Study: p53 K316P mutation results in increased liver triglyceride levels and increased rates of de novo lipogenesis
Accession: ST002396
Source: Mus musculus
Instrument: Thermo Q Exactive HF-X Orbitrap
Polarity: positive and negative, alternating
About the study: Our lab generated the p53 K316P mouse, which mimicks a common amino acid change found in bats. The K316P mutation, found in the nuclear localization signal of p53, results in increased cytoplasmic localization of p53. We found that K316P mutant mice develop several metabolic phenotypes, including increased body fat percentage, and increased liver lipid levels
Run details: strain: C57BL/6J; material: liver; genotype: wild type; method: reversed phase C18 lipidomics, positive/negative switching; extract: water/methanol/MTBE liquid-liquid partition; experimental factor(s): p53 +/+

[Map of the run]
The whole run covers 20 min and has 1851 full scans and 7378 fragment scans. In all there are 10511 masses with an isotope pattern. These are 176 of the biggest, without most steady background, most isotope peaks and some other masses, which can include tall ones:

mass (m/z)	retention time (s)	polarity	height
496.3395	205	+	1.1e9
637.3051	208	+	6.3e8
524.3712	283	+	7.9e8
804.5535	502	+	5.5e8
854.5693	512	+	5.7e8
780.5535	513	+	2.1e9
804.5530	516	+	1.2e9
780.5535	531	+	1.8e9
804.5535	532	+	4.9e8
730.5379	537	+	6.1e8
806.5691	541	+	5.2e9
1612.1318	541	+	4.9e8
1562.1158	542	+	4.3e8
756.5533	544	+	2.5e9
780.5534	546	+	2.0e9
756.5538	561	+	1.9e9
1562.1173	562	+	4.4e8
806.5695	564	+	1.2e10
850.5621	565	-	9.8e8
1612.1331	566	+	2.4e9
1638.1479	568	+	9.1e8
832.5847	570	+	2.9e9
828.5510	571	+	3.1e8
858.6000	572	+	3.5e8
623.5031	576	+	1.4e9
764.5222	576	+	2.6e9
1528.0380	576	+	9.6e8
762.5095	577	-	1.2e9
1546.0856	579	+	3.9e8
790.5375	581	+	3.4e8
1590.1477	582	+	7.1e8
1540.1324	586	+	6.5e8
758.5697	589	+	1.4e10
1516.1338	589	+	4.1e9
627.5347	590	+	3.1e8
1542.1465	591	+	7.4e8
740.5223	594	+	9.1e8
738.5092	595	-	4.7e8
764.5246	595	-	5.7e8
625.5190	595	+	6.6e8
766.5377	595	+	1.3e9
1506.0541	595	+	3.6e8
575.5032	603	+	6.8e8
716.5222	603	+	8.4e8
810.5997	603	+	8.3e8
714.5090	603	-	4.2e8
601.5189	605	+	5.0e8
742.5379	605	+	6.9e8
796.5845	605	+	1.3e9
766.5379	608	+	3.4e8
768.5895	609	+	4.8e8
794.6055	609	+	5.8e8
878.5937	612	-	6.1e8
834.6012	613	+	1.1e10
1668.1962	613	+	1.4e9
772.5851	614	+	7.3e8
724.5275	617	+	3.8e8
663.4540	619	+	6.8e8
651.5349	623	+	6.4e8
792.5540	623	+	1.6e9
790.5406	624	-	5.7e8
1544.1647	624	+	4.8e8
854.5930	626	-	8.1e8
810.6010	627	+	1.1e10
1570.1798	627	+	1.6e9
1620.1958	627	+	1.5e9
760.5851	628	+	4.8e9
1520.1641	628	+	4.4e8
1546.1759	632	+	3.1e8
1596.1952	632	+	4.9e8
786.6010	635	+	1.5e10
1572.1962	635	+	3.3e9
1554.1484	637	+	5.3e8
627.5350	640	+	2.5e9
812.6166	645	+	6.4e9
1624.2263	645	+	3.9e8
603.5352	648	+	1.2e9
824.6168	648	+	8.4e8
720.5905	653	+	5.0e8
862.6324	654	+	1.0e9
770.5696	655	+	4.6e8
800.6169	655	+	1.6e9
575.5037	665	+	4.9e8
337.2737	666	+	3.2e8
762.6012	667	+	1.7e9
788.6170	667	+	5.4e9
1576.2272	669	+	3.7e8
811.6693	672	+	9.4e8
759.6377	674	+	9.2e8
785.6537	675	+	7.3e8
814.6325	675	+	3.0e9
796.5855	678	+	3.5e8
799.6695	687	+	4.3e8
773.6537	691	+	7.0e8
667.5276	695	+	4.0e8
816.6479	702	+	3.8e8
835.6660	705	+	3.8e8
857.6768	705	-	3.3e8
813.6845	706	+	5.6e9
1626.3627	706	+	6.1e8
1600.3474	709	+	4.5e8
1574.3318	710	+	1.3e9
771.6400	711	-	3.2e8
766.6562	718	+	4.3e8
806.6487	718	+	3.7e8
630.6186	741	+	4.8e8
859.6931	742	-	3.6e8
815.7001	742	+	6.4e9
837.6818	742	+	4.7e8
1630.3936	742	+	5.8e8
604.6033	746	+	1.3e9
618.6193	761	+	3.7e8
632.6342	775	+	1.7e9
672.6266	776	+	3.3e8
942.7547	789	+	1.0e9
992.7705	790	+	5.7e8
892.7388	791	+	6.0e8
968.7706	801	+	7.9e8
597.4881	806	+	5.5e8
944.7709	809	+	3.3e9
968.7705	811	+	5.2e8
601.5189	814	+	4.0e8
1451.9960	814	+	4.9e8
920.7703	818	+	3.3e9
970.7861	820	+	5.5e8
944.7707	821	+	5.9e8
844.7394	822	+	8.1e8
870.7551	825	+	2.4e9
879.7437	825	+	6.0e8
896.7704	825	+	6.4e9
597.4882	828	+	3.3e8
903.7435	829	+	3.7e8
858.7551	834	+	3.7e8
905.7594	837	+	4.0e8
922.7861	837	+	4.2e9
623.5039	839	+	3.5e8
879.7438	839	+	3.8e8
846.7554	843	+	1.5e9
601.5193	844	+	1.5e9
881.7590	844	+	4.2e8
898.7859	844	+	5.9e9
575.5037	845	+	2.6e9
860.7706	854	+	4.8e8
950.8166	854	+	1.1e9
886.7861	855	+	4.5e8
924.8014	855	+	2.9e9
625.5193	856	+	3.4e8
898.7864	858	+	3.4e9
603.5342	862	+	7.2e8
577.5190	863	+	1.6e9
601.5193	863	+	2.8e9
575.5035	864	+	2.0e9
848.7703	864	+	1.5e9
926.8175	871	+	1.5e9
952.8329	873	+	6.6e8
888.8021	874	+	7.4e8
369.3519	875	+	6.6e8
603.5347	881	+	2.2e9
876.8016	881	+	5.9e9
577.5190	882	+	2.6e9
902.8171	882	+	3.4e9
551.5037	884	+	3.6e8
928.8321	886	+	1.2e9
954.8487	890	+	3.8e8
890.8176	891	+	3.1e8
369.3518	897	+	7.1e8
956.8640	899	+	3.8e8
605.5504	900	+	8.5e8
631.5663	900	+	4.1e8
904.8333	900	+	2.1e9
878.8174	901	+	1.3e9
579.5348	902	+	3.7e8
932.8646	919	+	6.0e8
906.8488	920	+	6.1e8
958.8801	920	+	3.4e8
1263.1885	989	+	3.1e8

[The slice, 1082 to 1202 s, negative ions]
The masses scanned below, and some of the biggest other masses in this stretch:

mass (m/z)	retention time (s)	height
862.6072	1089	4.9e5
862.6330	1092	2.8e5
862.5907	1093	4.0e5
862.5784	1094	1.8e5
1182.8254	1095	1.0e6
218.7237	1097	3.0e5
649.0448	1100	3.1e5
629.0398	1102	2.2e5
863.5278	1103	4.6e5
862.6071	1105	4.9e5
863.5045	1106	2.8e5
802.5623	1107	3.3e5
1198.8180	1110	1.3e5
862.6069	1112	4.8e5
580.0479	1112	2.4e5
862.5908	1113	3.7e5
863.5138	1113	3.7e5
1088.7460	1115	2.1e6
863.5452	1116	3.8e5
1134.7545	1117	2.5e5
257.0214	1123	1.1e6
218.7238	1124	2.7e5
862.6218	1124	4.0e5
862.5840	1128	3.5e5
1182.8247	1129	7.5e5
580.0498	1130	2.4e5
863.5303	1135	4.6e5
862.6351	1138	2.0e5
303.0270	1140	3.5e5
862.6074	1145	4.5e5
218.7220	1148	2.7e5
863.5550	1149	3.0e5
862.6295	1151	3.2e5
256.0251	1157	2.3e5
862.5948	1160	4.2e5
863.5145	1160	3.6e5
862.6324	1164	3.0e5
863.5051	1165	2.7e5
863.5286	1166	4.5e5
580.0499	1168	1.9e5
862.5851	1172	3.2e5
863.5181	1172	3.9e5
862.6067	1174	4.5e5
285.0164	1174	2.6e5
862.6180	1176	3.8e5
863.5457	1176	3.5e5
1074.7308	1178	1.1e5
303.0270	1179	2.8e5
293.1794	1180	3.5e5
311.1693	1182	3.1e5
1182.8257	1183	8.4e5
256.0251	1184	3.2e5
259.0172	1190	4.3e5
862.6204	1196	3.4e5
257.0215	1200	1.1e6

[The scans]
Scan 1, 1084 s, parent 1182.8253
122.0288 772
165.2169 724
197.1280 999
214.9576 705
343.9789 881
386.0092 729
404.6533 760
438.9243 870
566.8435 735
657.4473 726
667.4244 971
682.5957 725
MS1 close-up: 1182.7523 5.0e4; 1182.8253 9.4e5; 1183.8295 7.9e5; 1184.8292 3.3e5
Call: Best ion formula, uncertain: C62H108N11O11-. Another ion of the same compound would help confirm this.

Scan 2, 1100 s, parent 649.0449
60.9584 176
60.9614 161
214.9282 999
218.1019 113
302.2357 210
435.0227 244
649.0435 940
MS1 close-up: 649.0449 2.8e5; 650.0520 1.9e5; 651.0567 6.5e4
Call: Reads as inorganic or metal-containing ion. Estimated probability 0.80.

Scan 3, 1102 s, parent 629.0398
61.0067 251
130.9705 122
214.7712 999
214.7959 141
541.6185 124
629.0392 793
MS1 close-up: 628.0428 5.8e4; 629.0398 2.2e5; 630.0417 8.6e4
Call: Reads as inorganic or metal-containing ion. Estimated probability 0.65.

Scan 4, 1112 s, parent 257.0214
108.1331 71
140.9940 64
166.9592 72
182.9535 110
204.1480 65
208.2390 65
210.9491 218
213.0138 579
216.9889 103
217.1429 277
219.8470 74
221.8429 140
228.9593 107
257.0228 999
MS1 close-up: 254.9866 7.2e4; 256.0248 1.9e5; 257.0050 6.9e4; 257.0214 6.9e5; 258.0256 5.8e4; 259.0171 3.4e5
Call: Probably not a sample metabolite as such: nickel adduct ion, NiC6H16N2O3Cl-. Estimated probability 0.73.

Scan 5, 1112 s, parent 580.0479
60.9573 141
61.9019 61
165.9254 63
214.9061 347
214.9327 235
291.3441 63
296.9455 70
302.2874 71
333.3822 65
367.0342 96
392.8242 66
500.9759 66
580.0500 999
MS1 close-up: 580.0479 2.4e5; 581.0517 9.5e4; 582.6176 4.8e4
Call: Reads as inorganic or metal-containing ion. Estimated probability 0.80.

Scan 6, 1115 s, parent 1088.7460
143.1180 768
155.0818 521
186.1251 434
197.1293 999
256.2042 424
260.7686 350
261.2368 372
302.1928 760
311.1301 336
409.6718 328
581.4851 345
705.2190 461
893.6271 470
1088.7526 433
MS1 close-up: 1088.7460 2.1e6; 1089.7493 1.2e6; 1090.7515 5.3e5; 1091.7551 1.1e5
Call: Best ion formula, uncertain: C55H98N11O11-. A better scan would help confirm this. Estimated probability 0.70.
Peak formulas, by exact mass: 155.0818 = C5H9N5O-• | 186.1251 = C8H16N3O2- | 256.2042 = C13H26N3O2- | 1088.7526 = precursor
Chance of each structure for C55H99N11O11 [M-H]-: CCC1NC(=O)CN(C)C(=O)C(C(C)C)N(C)C(=O)C(CC(C)C)N(C)C(=O)C(CC(C)C)N(C)C(=O)C(C)NC(=O)C(C)NC(=O)C(CC(C)C)N(C)C(=O)C(C(C)C)NC(=O)C(CC(C)C)N(C)C(=O)CN(C)C1=O 0.10 | something else 0.90

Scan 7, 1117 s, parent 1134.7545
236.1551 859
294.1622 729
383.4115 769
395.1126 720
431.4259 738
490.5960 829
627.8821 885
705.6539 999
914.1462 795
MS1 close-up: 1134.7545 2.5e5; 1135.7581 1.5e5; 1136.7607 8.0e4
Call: Best ion formula, uncertain: C56H100N11O13-. Another ion of the same compound would help confirm this. Estimated probability 0.70.
Peak formulas, by exact mass: 294.1622 = C18H20N3O- | 383.4115 = C23H51N4-

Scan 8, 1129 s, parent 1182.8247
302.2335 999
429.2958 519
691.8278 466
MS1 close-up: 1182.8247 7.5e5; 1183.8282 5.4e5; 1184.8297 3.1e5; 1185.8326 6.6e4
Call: Best ion formula, uncertain: C62H108N11O11-. Another ion of the same compound would help confirm this. Estimated probability 0.64.

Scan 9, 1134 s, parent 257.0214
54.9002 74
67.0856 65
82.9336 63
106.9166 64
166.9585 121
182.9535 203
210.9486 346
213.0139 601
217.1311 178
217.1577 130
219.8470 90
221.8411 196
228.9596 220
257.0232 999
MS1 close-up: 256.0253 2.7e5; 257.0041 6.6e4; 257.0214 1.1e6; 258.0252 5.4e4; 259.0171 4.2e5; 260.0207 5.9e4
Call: Probably not a sample metabolite as such: nickel adduct ion, NiC6H16N2O3Cl-. Estimated probability 0.73.

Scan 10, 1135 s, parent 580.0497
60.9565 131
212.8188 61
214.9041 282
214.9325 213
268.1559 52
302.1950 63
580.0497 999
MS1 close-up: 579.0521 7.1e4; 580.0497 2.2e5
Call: Reads as inorganic or metal-containing ion. Estimated probability 0.80.

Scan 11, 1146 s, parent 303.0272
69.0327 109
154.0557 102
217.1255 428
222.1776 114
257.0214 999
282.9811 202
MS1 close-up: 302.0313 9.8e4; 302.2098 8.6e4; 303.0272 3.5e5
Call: Reads as inorganic or metal-containing ion. A better scan would help confirm this. Estimated probability 0.78.

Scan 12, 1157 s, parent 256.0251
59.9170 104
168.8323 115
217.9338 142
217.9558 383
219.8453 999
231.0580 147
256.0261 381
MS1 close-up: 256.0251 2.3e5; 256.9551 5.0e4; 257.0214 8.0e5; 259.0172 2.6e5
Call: Reads as inorganic or metal-containing ion. Estimated probability 0.80.

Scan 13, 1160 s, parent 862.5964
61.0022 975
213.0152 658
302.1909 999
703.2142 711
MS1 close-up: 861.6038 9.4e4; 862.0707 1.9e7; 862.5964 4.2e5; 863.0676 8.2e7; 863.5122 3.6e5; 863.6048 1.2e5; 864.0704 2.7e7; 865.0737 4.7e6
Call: Best ion formula, uncertain: C49H85NO9P-. The spectrum may be mixed.

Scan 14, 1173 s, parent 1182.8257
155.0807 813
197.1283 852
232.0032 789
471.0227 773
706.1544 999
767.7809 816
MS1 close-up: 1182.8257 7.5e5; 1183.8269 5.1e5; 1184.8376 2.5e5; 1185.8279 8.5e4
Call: Best ion formula, uncertain: C62H108N11O11-. Another ion of the same compound would help confirm this. Estimated probability 0.68.
Peak formulas, by exact mass: 767.7809 = C52H99N2O-

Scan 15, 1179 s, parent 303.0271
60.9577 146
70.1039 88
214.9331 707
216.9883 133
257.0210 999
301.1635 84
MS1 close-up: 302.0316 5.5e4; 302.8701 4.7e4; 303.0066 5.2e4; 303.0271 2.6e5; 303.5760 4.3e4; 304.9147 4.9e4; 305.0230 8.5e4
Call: Reads as inorganic or metal-containing ion. Estimated probability 0.80.

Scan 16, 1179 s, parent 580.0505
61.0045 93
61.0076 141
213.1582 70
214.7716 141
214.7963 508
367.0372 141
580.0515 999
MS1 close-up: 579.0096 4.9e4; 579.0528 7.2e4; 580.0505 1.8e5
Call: Reads as inorganic or metal-containing ion. A better scan would help confirm this. Estimated probability 0.78.

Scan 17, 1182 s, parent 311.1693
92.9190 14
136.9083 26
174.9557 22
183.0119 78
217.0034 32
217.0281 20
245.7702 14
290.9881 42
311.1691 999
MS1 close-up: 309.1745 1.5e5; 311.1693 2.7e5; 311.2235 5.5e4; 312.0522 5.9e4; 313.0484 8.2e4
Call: Likely formula C17H28O3S ([M-H]-, ion C17H27O3S-).

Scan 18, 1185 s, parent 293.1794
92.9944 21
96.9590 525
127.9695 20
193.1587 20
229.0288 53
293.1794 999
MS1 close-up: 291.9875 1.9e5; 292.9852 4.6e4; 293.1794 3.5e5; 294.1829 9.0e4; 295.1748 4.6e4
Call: Likely formula C14H30O4S ([M-H]-, ion C14H29O4S-).

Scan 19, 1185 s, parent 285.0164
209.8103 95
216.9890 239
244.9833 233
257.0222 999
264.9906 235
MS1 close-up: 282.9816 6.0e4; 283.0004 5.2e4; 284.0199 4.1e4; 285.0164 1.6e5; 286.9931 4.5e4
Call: Mass differences fit CO to 257.0222. Candidate ion formulas, none certain: C11H10O7P- 0.35. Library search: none.

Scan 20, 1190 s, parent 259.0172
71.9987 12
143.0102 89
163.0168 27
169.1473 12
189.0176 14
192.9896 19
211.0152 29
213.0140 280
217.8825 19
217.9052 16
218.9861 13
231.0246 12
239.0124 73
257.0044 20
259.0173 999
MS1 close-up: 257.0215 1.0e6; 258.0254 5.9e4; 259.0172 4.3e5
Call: Mass differences fit HF to 239.0124, CH4S to 211.0152. No formula scored well. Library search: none.

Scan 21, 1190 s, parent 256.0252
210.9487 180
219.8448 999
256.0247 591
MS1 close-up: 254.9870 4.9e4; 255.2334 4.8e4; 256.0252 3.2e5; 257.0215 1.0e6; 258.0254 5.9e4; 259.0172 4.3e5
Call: Reads as inorganic or metal-containing ion. A better scan would help confirm this. Estimated probability 0.78.

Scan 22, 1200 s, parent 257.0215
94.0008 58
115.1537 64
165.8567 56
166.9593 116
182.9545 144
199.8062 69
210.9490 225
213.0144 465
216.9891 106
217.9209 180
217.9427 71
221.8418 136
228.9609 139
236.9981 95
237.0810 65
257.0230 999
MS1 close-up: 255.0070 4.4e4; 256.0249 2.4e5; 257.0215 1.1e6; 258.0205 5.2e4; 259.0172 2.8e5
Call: Probably not a sample metabolite as such: nickel adduct ion, NiC6H16N2O3Cl-. Estimated probability 0.73.

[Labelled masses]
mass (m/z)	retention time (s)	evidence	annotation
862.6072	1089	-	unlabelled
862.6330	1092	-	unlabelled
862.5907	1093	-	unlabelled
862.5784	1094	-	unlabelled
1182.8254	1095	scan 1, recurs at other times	tentatively C62H108N11O11- (perhaps background, or a peak's tail)
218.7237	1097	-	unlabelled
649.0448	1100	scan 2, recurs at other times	probably an inorganic or metal-containing ion (perhaps background, or a peak's tail)
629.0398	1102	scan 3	probably an inorganic or metal-containing ion
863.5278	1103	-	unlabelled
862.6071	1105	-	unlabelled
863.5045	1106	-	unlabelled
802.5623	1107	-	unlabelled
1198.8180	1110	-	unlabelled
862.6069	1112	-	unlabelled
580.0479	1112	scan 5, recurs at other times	probably an inorganic or metal-containing ion (perhaps background, or a peak's tail)
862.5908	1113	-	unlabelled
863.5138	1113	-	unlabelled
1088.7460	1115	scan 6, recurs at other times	tentatively C55H98N11O11- (perhaps background, or a peak's tail)
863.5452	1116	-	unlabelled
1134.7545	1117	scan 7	tentatively C56H100N11O13-
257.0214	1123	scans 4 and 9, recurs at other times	probably a nickel adduct ion (perhaps background, or a peak's tail)
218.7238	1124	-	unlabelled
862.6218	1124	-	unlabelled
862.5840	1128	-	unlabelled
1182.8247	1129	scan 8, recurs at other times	tentatively C62H108N11O11- (perhaps background, or a peak's tail)
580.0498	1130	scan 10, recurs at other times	probably an inorganic or metal-containing ion (perhaps background, or a peak's tail)
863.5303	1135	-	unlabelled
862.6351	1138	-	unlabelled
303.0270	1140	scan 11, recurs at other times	probably an inorganic or metal-containing ion (perhaps background, or a peak's tail)
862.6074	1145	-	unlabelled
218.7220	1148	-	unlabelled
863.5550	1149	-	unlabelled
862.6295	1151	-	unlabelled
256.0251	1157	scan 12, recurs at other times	probably an inorganic or metal-containing ion (perhaps background, or a peak's tail)
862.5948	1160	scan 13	tentatively C49H85NO9P- (the spectrum may be mixed)
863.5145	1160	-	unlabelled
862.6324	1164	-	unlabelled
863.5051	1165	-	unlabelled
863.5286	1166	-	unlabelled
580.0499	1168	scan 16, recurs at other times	probably an inorganic or metal-containing ion (perhaps background, or a peak's tail)
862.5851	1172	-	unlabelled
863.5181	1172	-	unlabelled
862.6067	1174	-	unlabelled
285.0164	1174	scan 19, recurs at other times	unlabelled (perhaps background, or a peak's tail)
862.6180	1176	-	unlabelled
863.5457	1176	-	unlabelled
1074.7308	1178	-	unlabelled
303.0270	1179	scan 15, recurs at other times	probably an inorganic or metal-containing ion (perhaps background, or a peak's tail)
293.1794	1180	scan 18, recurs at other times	probably C14H30O4S [M-H]- (perhaps background, or a peak's tail)
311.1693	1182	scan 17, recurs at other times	probably C17H28O3S [M-H]- (perhaps background, or a peak's tail)
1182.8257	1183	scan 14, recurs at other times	tentatively C62H108N11O11- (perhaps background, or a peak's tail)
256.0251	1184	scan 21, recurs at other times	probably an inorganic or metal-containing ion (perhaps background, or a peak's tail)
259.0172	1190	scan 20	unlabelled
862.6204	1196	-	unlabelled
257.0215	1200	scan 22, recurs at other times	probably a nickel adduct ion (perhaps background, or a peak's tail)